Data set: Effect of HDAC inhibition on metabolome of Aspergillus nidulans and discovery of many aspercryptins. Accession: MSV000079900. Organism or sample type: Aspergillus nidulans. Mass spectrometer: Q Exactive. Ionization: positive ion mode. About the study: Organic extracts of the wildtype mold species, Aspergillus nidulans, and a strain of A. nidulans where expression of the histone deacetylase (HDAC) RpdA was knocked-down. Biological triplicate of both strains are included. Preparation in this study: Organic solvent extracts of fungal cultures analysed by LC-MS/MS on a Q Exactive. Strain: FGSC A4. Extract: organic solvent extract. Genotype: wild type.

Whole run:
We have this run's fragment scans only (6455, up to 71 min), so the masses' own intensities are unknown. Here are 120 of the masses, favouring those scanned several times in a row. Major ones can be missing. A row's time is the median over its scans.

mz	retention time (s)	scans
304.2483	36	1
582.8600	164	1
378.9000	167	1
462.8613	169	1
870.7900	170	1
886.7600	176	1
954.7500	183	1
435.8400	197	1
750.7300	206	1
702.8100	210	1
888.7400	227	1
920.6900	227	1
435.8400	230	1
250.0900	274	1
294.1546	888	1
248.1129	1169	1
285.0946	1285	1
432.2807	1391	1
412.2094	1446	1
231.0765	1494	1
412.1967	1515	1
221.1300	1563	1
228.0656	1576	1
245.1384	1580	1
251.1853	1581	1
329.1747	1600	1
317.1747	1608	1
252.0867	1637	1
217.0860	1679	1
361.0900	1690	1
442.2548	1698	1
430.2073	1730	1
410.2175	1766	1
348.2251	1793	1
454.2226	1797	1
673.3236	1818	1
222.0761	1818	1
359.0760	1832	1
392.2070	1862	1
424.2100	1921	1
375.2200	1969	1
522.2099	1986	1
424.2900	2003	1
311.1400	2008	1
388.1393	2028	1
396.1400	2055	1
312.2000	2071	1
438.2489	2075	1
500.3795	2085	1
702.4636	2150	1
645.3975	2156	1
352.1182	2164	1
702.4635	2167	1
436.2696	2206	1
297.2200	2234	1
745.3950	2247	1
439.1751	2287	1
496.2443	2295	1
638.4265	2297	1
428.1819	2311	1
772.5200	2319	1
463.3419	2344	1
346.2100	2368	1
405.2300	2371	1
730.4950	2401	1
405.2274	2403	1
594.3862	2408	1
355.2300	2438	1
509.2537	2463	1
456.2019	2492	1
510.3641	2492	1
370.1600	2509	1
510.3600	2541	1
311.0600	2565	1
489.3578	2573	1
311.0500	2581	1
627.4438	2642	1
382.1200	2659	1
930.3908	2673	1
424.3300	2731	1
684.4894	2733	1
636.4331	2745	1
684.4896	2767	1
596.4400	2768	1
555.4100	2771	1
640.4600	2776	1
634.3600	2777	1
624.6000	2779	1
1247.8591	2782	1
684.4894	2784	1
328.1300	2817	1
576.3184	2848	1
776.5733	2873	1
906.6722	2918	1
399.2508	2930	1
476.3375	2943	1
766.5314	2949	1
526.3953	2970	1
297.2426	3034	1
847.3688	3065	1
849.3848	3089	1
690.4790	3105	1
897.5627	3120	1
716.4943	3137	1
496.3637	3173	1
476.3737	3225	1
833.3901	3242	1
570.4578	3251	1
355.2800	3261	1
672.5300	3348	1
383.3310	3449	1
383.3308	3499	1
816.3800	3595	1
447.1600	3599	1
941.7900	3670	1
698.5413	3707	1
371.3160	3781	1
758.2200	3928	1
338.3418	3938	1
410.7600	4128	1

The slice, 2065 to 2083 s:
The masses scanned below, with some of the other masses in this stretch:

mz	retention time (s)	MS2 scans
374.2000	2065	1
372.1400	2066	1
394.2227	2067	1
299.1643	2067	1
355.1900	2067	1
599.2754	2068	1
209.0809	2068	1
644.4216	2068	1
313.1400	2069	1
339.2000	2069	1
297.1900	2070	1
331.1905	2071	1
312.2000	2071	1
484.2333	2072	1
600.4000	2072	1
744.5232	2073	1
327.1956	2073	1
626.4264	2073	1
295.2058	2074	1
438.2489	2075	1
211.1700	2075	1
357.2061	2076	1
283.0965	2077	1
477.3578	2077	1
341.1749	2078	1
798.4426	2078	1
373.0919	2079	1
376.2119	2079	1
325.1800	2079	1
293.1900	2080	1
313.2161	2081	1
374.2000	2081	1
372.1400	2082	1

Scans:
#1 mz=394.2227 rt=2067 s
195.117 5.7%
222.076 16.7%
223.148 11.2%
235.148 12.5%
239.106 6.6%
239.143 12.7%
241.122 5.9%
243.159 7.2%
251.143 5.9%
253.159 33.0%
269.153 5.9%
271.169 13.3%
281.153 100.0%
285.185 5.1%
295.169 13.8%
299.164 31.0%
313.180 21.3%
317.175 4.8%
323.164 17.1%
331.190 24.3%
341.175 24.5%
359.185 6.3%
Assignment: Likely formula C21H28O6 ([M+NH4]+, ion C21H32NO6+). Confidence 0.99.
Peak formulas, by exact mass:
- m/z 195.117 C15H15+
- m/z 222.076 C11H12NO4+
- m/z 235.148 C18H19+
- m/z 243.159 C13H23O4+
- m/z 251.143 C18H19O+
- m/z 253.159 C18H21O+
- m/z 269.153 C18H21O2+
- m/z 271.169 C18H23O2+
- m/z 281.153 C19H21O2+
- m/z 285.185 C19H25O2+
- m/z 295.169 C20H23O2+
- m/z 299.164 C19H23O3+
- m/z 313.180 C20H25O3+
- m/z 317.175 C19H25O4+ (loss of C2H7NO2)
- m/z 323.164 C21H23O3+
- m/z 331.190 C20H27O4+ (loss of CH5NO2)
- m/z 341.175 C21H25O4+ (loss of 2 H2O + NH3)
- m/z 359.185 C21H27O5+ (loss of H2O + NH3)

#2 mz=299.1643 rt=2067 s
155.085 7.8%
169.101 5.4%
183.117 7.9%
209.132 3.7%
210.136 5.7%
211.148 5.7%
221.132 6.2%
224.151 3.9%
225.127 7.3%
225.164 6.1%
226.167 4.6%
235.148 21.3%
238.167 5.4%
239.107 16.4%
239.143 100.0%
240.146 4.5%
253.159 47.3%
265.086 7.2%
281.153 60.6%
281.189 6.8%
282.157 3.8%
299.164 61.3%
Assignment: Composition C19H23O3+; not identified further. Confidence 1.00.
Peak formulas, by exact mass:
- m/z 155.085 C12H11+
- m/z 169.101 C13H13+
- m/z 183.117 C14H15+
- m/z 211.148 C16H19+ (loss of C3H4O3)
- m/z 221.132 C17H17+ (loss of C2H6O3)
- m/z 225.127 C16H17O+ (loss of C3H6O2)
- m/z 225.164 C17H21+ (loss of C2H2O3)
- m/z 235.148 C18H19+ (loss of CH2O2 + H2O)
- m/z 239.107 C16H15O2+ (loss of C3H8O)
- m/z 239.143 C17H19O+ (loss of C2H4O2)
- m/z 253.159 C18H21O+ (loss of CH2O2)
- m/z 281.153 C19H21O2+ (loss of H2O)
- m/z 299.164 C19H23O3+ precursor

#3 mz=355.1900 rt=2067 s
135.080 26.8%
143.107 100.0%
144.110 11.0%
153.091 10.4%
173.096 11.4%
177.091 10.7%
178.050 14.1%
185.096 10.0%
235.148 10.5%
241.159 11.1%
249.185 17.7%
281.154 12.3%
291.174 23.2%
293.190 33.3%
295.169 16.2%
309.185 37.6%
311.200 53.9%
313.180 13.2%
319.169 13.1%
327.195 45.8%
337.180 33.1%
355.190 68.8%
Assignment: Composition C22H27O4+; not identified further. Confidence 0.99.
Peak formulas, by exact mass:
- m/z 135.080 C9H11O+
- m/z 143.107 C8H15O2+
- m/z 153.091 C9H13O2+
- m/z 173.096 C12H13O+
- m/z 177.091 C11H13O2+
- m/z 185.096 C13H13O+
- m/z 235.148 C18H19+
- m/z 241.159 C17H21O+
- m/z 281.154 C19H21O2+ (loss of C3H6O2)
- m/z 291.174 C21H23O+ (loss of CH2O2 + H2O)
- m/z 293.190 C21H25O+ (loss of CH2O3)
- m/z 295.169 C20H23O2+ (loss of C2H4O2)
- m/z 309.185 C21H25O2+ (loss of CH2O2)
- m/z 311.200 C21H27O2+ (loss of CO2)
- m/z 313.180 C20H25O3+ (loss of C2H2O)
- m/z 319.169 C22H23O2+ (loss of 2 H2O)
- m/z 327.195 C21H27O3+ (loss of CO)
- m/z 337.180 C22H25O3+ (loss of H2O)
- m/z 355.190 C22H27O4+ precursor

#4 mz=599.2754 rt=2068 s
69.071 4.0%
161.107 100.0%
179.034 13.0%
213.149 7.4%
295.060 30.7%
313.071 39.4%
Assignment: Small ions: 161.107 C10H13N2+. Formula candidates: C35H39N2O7+, score 0.22.

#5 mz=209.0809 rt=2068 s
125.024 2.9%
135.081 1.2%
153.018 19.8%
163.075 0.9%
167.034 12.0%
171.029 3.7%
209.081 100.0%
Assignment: Composition C11H13O4+; not identified further. Confidence 1.00.
Peak formulas, by exact mass:
- m/z 125.024 C6H5O3+ (loss of C5H8O)
- m/z 135.081 C9H11O+ (loss of C2H2O3)
- m/z 153.018 C7H5O4+ (loss of C4H8)
- m/z 163.075 C10H11O2+ (loss of CH2O2)
- m/z 167.034 C8H7O4+ (loss of C3H6)
- m/z 209.081 C11H13O4+ precursor

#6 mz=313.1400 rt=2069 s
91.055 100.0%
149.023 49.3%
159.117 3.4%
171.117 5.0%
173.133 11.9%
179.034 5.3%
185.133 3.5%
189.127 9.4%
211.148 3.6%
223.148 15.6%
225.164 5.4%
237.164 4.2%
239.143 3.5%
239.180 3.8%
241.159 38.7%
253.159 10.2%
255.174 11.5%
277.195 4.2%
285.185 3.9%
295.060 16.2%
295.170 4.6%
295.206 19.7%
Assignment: Small ions: 173.133 C13H17+, 171.117 C13H15+, 91.055 C7H7+. Often a marker: 91.055 (benzyl or tropylium); isomers are possible.

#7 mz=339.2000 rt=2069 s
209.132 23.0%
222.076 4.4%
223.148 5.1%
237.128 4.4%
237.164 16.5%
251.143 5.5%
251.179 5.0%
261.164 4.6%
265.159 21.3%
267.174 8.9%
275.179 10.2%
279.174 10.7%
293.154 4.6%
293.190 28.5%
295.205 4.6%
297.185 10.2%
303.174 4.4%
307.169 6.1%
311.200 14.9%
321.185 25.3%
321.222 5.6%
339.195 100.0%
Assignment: Unassigned.

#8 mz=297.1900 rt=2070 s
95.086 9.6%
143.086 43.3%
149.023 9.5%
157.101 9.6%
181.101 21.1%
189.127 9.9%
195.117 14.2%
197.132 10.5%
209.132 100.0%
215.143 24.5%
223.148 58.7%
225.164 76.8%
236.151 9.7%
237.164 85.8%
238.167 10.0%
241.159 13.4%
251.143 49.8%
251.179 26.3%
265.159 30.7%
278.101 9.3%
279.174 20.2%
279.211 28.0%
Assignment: Small ions: 95.086 C7H11+.

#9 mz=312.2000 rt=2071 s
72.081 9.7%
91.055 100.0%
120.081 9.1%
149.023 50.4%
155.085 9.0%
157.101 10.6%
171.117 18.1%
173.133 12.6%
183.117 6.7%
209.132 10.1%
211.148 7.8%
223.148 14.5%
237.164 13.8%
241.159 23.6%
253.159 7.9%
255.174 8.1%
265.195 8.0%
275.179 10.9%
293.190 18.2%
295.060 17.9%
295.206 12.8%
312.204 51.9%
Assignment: Small ions: 120.081 C8H10N+, 91.055 C7H7+, 72.081 C4H10N+. Often a marker: 91.055 (benzyl or tropylium); isomers are possible.

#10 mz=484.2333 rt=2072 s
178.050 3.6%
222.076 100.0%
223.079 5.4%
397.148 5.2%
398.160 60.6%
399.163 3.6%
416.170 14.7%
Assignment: Likely formula C27H33NO7 ([M+H]+, ion C27H34NO7+). Confidence 0.86.
Peak formulas, by exact mass:
- m/z 222.076 C11H12NO4+
- m/z 398.160 C22H24NO6+ (loss of C5H10O)
- m/z 416.170 C22H26NO7+ (loss of C5H8)

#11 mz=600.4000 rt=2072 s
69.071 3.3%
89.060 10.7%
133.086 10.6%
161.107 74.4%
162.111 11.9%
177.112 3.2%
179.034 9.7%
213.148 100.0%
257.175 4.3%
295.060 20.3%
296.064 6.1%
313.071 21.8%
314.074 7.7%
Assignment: Likely formula C28H54O12 ([M+NH4]+, ion C28H58NO12+).

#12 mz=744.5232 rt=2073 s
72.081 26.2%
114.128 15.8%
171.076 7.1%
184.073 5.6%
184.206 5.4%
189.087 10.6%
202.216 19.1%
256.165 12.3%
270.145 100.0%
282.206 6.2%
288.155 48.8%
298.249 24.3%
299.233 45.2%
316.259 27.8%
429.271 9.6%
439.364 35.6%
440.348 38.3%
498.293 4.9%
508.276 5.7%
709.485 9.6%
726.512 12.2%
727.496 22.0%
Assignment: Likely formula C36H69N7O9 ([M+H]+, ion C36H70N7O9+). Confidence 0.90.
Peak formulas, by exact mass:
- m/z 72.081 C4H10N+
- m/z 114.128 C7H16N+
- m/z 171.076 C7H11N2O3+
- m/z 184.206 C12H26N+
- m/z 189.087 C7H13N2O4+
- m/z 202.216 C12H28NO+
- m/z 256.165 C12H22N3O3+
- m/z 270.145 C12H20N3O4+
- m/z 282.206 C16H28NO3+
- m/z 288.155 C12H22N3O5+
- m/z 298.249 C16H32N3O2+
- m/z 299.233 C16H31N2O3+
- m/z 316.259 C16H34N3O3+
- m/z 498.293 C23H40N5O7+
- m/z 508.276 C19H38N7O9+
- m/z 709.485 C36H65N6O8+ (loss of H2O + NH3)
- m/z 726.512 C36H68N7O8+ (loss of H2O)
- m/z 727.496 C36H67N6O9+ (loss of NH3)

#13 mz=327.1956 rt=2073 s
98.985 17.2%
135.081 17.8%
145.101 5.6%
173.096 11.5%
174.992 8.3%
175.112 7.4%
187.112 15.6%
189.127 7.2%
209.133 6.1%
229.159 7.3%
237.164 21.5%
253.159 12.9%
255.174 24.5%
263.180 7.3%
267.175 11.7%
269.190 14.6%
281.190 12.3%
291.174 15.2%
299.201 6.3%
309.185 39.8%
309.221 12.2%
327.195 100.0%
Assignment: Composition C21H27O3+; not identified further. Confidence 1.00.
Peak formulas, by exact mass:
- m/z 135.081 C9H11O+
- m/z 145.101 C11H13+
- m/z 173.096 C12H13O+
- m/z 175.112 C12H15O+
- m/z 187.112 C13H15O+
- m/z 189.127 C13H17O+
- m/z 209.133 C16H17+
- m/z 229.159 C16H21O+ (loss of C5H6O2)
- m/z 237.164 C18H21+ (loss of C3H6O3)
- m/z 253.159 C18H21O+ (loss of C3H6O2)
- m/z 255.174 C18H23O+ (loss of C3H4O2)
- m/z 263.180 C20H23+ (loss of CH2O2 + H2O)
- m/z 267.175 C19H23O+ (loss of C2H4O2)
- m/z 269.190 C19H25O+ (loss of C2H2O2)
- m/z 281.190 C20H25O+ (loss of CH2O2)
- m/z 291.174 C21H23O+ (loss of 2 H2O)
- m/z 299.201 C20H27O2+ (loss of CO)
- m/z 309.185 C21H25O2+ (loss of H2O)
- m/z 327.195 C21H27O3+ precursor

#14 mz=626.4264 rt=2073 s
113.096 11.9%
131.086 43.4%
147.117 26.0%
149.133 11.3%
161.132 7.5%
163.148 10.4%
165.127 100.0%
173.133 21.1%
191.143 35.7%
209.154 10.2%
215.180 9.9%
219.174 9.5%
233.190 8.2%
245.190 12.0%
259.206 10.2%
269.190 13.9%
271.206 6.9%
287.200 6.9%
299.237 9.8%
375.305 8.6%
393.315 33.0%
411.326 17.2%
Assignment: Likely formula C34H56O9 ([M+NH4]+, ion C34H60NO9+). Confidence 0.78.
Peak formulas, by exact mass:
- m/z 113.096 C7H13O+
- m/z 131.086 C10H11+
- m/z 147.117 C11H15+
- m/z 149.133 C11H17+
- m/z 161.132 C12H17+
- m/z 163.148 C12H19+
- m/z 165.127 C11H17O+
- m/z 173.133 C13H17+
- m/z 191.143 C13H19O+
- m/z 209.154 C13H21O2+
- m/z 215.180 C16H23+
- m/z 219.174 C15H23O+
- m/z 233.190 C16H25O+
- m/z 245.190 C17H25O+
- m/z 259.206 C18H27O+
- m/z 269.190 C19H25O+
- m/z 271.206 C19H27O+
- m/z 287.200 C19H27O2+
- m/z 299.237 C21H31O+

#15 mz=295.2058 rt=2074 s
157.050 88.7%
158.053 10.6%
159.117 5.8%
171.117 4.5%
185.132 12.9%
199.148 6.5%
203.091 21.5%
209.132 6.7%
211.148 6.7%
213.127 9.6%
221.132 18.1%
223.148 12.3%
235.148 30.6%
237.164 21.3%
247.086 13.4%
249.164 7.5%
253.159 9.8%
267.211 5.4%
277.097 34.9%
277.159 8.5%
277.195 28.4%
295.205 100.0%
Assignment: Tentative composition C21H27O+.

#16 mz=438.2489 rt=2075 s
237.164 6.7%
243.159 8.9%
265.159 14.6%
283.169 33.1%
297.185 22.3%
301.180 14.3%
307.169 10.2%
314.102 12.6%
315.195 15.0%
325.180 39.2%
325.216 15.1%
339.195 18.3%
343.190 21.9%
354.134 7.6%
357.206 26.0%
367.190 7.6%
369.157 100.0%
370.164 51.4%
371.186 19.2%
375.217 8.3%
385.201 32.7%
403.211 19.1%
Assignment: Likely formula C23H32O7 ([M+NH4]+, ion C23H36NO7+). Confidence 0.98.
Peak formulas, by exact mass:
- m/z 237.164 C18H21+
- m/z 243.159 C13H23O4+
- m/z 297.185 C20H25O2+
- m/z 301.180 C19H25O3+
- m/z 307.169 C21H23O2+
- m/z 315.195 C20H27O3+
- m/z 325.180 C21H25O3+
- m/z 325.216 C22H29O2+
- m/z 339.195 C22H27O3+
- m/z 343.190 C21H27O4+
- m/z 357.206 C22H29O4+
- m/z 367.190 C23H27O4+
- m/z 371.186 C22H27O5+
- m/z 375.217 C22H31O5+ (loss of CH5NO2)
- m/z 385.201 C23H29O5+ (loss of 2 H2O + NH3)
- m/z 403.211 C23H31O6+ (loss of H2O + NH3)

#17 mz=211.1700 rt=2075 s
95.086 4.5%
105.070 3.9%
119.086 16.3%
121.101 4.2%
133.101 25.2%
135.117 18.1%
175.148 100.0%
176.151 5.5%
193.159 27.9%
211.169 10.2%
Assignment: Likely formula C13H22O2 ([M+H]+, ion C13H23O2+). Confidence 0.90.
Peak formulas, by exact mass:
- m/z 95.086 C7H11+
- m/z 121.101 C9H13+ (loss of C4H10O2)
- m/z 133.101 C10H13+
- m/z 135.117 C10H15+ (loss of C3H8O2)
- m/z 175.148 C13H19+ (loss of 2 H2O)
- m/z 193.159 C13H21O+ (loss of H2O)
- m/z 211.169 C13H23O2+ precursor

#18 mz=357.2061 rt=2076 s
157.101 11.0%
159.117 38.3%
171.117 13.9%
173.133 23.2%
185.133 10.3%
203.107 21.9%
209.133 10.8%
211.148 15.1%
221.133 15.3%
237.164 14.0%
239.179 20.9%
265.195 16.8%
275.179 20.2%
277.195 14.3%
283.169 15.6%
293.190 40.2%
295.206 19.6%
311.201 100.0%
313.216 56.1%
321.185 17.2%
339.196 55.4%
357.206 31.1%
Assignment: Composition C22H29O4+; not identified further. Confidence 1.00.
Peak formulas, by exact mass:
- m/z 157.101 C12H13+
- m/z 159.117 C12H15+
- m/z 171.117 C13H15+
- m/z 173.133 C13H17+
- m/z 185.133 C14H17+
- m/z 203.107 C13H15O2+
- m/z 209.133 C16H17+
- m/z 211.148 C16H19+
- m/z 221.133 C17H17+
- m/z 237.164 C18H21+
- m/z 239.179 C18H23+
- m/z 265.195 C20H25+ (loss of C2H4O4)
- m/z 275.179 C21H23+
- m/z 277.195 C21H25+ (loss of CH4O4)
- m/z 283.169 C19H23O2+ (loss of C3H6O2)
- m/z 293.190 C21H25O+ (loss of CH2O2 + H2O)
- m/z 295.206 C21H27O+ (loss of CH2O3)
- m/z 311.201 C21H27O2+ (loss of CH2O2)
- m/z 313.216 C21H29O2+ (loss of CO2)
- m/z 321.185 C22H25O2+ (loss of 2 H2O)
- m/z 339.196 C22H27O3+ (loss of H2O)
- m/z 357.206 C22H29O4+ precursor

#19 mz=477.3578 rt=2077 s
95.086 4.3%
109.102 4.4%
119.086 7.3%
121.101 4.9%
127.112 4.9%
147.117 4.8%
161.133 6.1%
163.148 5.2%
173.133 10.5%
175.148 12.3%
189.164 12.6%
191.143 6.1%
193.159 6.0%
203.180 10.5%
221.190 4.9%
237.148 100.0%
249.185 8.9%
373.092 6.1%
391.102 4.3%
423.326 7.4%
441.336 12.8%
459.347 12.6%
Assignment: Tentative composition C29H49O5+. Confidence 0.87.
Peak formulas, by exact mass:
- m/z 95.086 C7H11+
- m/z 109.102 C8H13+
- m/z 119.086 C9H11+
- m/z 121.101 C9H13+
- m/z 127.112 C8H15O+
- m/z 147.117 C11H15+
- m/z 161.133 C12H17+
- m/z 163.148 C12H19+
- m/z 173.133 C13H17+
- m/z 175.148 C13H19+
- m/z 189.164 C14H21+
- m/z 191.143 C13H19O+
- m/z 193.159 C13H21O+
- m/z 203.180 C15H23+
- m/z 221.190 C15H25O+
- m/z 237.148 C14H21O3+
- m/z 249.185 C16H25O2+
- m/z 423.326 C29H43O2+ (loss of 3 H2O)
- m/z 441.336 C29H45O3+ (loss of 2 H2O)
- m/z 459.347 C29H47O4+ (loss of H2O)

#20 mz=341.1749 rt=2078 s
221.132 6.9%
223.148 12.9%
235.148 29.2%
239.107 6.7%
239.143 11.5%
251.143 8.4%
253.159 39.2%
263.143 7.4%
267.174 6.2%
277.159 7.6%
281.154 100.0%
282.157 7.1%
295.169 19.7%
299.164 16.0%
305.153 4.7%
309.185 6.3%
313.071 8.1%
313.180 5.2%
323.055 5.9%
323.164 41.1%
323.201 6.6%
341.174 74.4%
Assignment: Composition C21H25O4+; not identified further. Confidence 1.00.
Peak formulas, by exact mass:
- m/z 221.132 C17H17+
- m/z 223.148 C17H19+
- m/z 235.148 C18H19+
- m/z 239.107 C16H15O2+
- m/z 239.143 C17H19O+
- m/z 251.143 C18H19O+ (loss of C3H6O3)
- m/z 253.159 C18H21O+ (loss of C3H4O3)
- m/z 263.143 C19H19O+ (loss of C2H6O3)
- m/z 267.174 C19H23O+ (loss of C2H2O3)
- m/z 277.159 C20H21O+ (loss of CH2O2 + H2O)
- m/z 281.154 C19H21O2+ (loss of C2H4O2)
- m/z 295.169 C20H23O2+ (loss of CH2O2)
- m/z 299.164 C19H23O3+ (loss of C2H2O)
- m/z 305.153 C21H21O2+ (loss of 2 H2O)
- m/z 313.180 C20H25O3+ (loss of CO)
- m/z 323.164 C21H23O3+ (loss of H2O)
- m/z 341.174 C21H25O4+ precursor

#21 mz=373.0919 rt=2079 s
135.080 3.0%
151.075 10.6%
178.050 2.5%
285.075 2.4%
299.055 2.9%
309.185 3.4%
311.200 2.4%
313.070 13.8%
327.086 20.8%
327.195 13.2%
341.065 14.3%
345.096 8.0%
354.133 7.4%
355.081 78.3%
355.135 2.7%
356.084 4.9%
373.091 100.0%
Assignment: Formula only (level 4): C19H16O8, [M+H]+.
Peak formulas, by exact mass:
- m/z 151.075 C9H11O2+
- m/z 313.070 C17H13O6+ (loss of C2H4O2)
- m/z 327.086 C18H15O6+ (loss of CH2O2)
- m/z 341.065 C18H13O7+ (loss of CH4O)
- m/z 345.096 C18H17O7+ (loss of CO)
- m/z 355.081 C19H15O7+ (loss of H2O)
- m/z 373.091 C19H17O8+ precursor

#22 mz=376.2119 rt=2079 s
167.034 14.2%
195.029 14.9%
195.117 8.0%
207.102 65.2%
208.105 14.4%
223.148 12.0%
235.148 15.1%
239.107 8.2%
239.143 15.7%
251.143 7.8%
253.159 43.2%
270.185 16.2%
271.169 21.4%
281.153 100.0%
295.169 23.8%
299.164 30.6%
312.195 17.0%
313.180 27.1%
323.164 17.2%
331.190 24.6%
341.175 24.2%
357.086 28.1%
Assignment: Composition C21H30NO5+; not identified further. Confidence 0.99.
Peak formulas, by exact mass:
- m/z 167.034 C8H7O4+
- m/z 195.029 C9H7O5+
- m/z 195.117 C15H15+
- m/z 207.102 C12H15O3+
- m/z 223.148 C17H19+
- m/z 235.148 C18H19+
- m/z 239.143 C17H19O+
- m/z 251.143 C18H19O+
- m/z 253.159 C18H21O+
- m/z 270.185 C18H24NO+
- m/z 271.169 C18H23O2+
- m/z 281.153 C19H21O2+
- m/z 295.169 C20H23O2+
- m/z 299.164 C19H23O3+ (loss of C2H7NO2)
- m/z 312.195 C17H28O5+•
- m/z 313.180 C20H25O3+ (loss of CH5NO2)
- m/z 323.164 C21H23O3+ (loss of 2 H2O + NH3)
- m/z 331.190 C20H27O4+ (loss of CH3NO)
- m/z 341.175 C21H25O4+ (loss of H2O + NH3)

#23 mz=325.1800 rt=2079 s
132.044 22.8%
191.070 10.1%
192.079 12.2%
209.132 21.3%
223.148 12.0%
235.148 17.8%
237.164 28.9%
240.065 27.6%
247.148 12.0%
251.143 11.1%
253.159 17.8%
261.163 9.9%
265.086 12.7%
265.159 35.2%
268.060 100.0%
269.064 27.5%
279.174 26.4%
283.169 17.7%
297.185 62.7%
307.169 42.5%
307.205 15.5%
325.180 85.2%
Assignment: Composition C21H25O3+; not identified further. Confidence 1.00.
Peak formulas, by exact mass:
- m/z 191.070 C11H11O3+
- m/z 192.079 C11H12O3+•
- m/z 209.132 C16H17+
- m/z 223.148 C17H19+
- m/z 235.148 C18H19+ (loss of C3H6O3)
- m/z 237.164 C18H21+ (loss of C3H4O3)
- m/z 247.148 C19H19+ (loss of C2H6O3)
- m/z 251.143 C18H19O+ (loss of C3H6O2)
- m/z 253.159 C18H21O+ (loss of C3H4O2)
- m/z 261.163 C20H21+ (loss of CH2O2 + H2O)
- m/z 265.159 C19H21O+ (loss of C2H4O2)
- m/z 279.174 C20H23O+ (loss of CH2O2)
- m/z 283.169 C19H23O2+ (loss of C2H2O)
- m/z 297.185 C20H25O2+ (loss of CO)
- m/z 307.169 C21H23O2+ (loss of H2O)
- m/z 325.180 C21H25O3+ precursor

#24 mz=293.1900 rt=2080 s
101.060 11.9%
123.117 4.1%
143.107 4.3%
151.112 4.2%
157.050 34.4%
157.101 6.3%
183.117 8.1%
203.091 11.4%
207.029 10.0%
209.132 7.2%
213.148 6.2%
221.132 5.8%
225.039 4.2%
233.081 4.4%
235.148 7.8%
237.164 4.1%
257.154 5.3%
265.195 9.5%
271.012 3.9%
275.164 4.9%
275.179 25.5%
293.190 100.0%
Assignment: Tentative composition C21H25O+. The call may need more than this one scan. Confidence 0.52.
Peak formulas, by exact mass:
- m/z 123.117 C9H15+
- m/z 151.112 C10H15O+
- m/z 157.101 C12H13+
- m/z 183.117 C14H15+
- m/z 209.132 C16H17+ (loss of C5H8O)
- m/z 221.132 C17H17+ (loss of C4H8O)
- m/z 235.148 C18H19+ (loss of C3H6O)
- m/z 237.164 C18H21+ (loss of C3H4O)
- m/z 265.195 C20H25+ (loss of CO)
- m/z 275.179 C21H23+ (loss of H2O)
- m/z 293.190 C21H25O+ precursor

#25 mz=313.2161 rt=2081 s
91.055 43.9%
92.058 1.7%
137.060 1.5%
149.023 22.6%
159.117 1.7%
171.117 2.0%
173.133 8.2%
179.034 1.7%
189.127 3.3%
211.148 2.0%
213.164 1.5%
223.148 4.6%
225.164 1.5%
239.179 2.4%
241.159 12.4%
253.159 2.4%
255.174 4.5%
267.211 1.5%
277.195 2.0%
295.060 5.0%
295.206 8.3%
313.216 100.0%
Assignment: Composition C21H29O2+; not identified further. Confidence 0.95.
Peak formulas, by exact mass:
- m/z 91.055 C7H7+
- m/z 171.117 C13H15+
- m/z 173.133 C13H17+
- m/z 189.127 C13H17O+
- m/z 211.148 C16H19+
- m/z 223.148 C17H19+ (loss of C4H10O2)
- m/z 239.179 C18H23+ (loss of C3H6O2)
- m/z 241.159 C17H21O+ (loss of C4H8O)
- m/z 253.159 C18H21O+ (loss of C3H8O)
- m/z 255.174 C18H23O+ (loss of C3H6O)
- m/z 277.195 C21H25+ (loss of 2 H2O)
- m/z 295.206 C21H27O+ (loss of H2O)
- m/z 313.216 C21H29O2+ precursor

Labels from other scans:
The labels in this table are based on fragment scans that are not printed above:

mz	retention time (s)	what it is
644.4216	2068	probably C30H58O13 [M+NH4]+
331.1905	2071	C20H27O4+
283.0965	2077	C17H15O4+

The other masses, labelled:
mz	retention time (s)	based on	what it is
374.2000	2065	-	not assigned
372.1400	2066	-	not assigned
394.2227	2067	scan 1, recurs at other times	probably C21H28O6 [M+NH4]+ (perhaps background, or a peak's tail)
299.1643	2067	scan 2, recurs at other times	C19H23O3+ (perhaps background, or a peak's tail)
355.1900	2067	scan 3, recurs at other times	C22H27O4+ (perhaps background, or a peak's tail)
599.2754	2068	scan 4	not assigned
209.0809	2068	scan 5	C11H13O4+
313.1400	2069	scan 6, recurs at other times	not assigned (perhaps background, or a peak's tail)
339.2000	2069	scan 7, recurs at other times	not assigned (perhaps background, or a peak's tail)
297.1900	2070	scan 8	not assigned
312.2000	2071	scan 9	not assigned
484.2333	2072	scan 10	probably C27H33NO7 [M+H]+
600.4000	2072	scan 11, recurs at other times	probably C28H54O12 [M+NH4]+ (perhaps background, or a peak's tail)
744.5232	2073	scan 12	probably C36H69N7O9 [M+H]+
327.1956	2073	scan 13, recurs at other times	C21H27O3+ (perhaps background, or a peak's tail)
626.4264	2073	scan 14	probably C34H56O9 [M+NH4]+
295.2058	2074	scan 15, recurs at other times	tentatively C21H27O+ (perhaps background, or a peak's tail)
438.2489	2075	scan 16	probably C23H32O7 [M+NH4]+
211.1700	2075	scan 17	probably C13H22O2 [M+H]+
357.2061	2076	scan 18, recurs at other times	C22H29O4+ (perhaps background, or a peak's tail)
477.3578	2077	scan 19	tentatively C29H49O5+
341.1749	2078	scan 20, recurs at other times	C21H25O4+ (perhaps background, or a peak's tail)
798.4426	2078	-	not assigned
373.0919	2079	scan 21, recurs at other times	probably C19H16O8 [M+H]+ (perhaps background, or a peak's tail)
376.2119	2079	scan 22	C21H30NO5+
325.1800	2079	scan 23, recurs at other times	C21H25O3+ (perhaps background, or a peak's tail)
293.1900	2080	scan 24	tentatively C21H25O+
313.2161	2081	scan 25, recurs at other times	C21H29O2+ (perhaps background, or a peak's tail)
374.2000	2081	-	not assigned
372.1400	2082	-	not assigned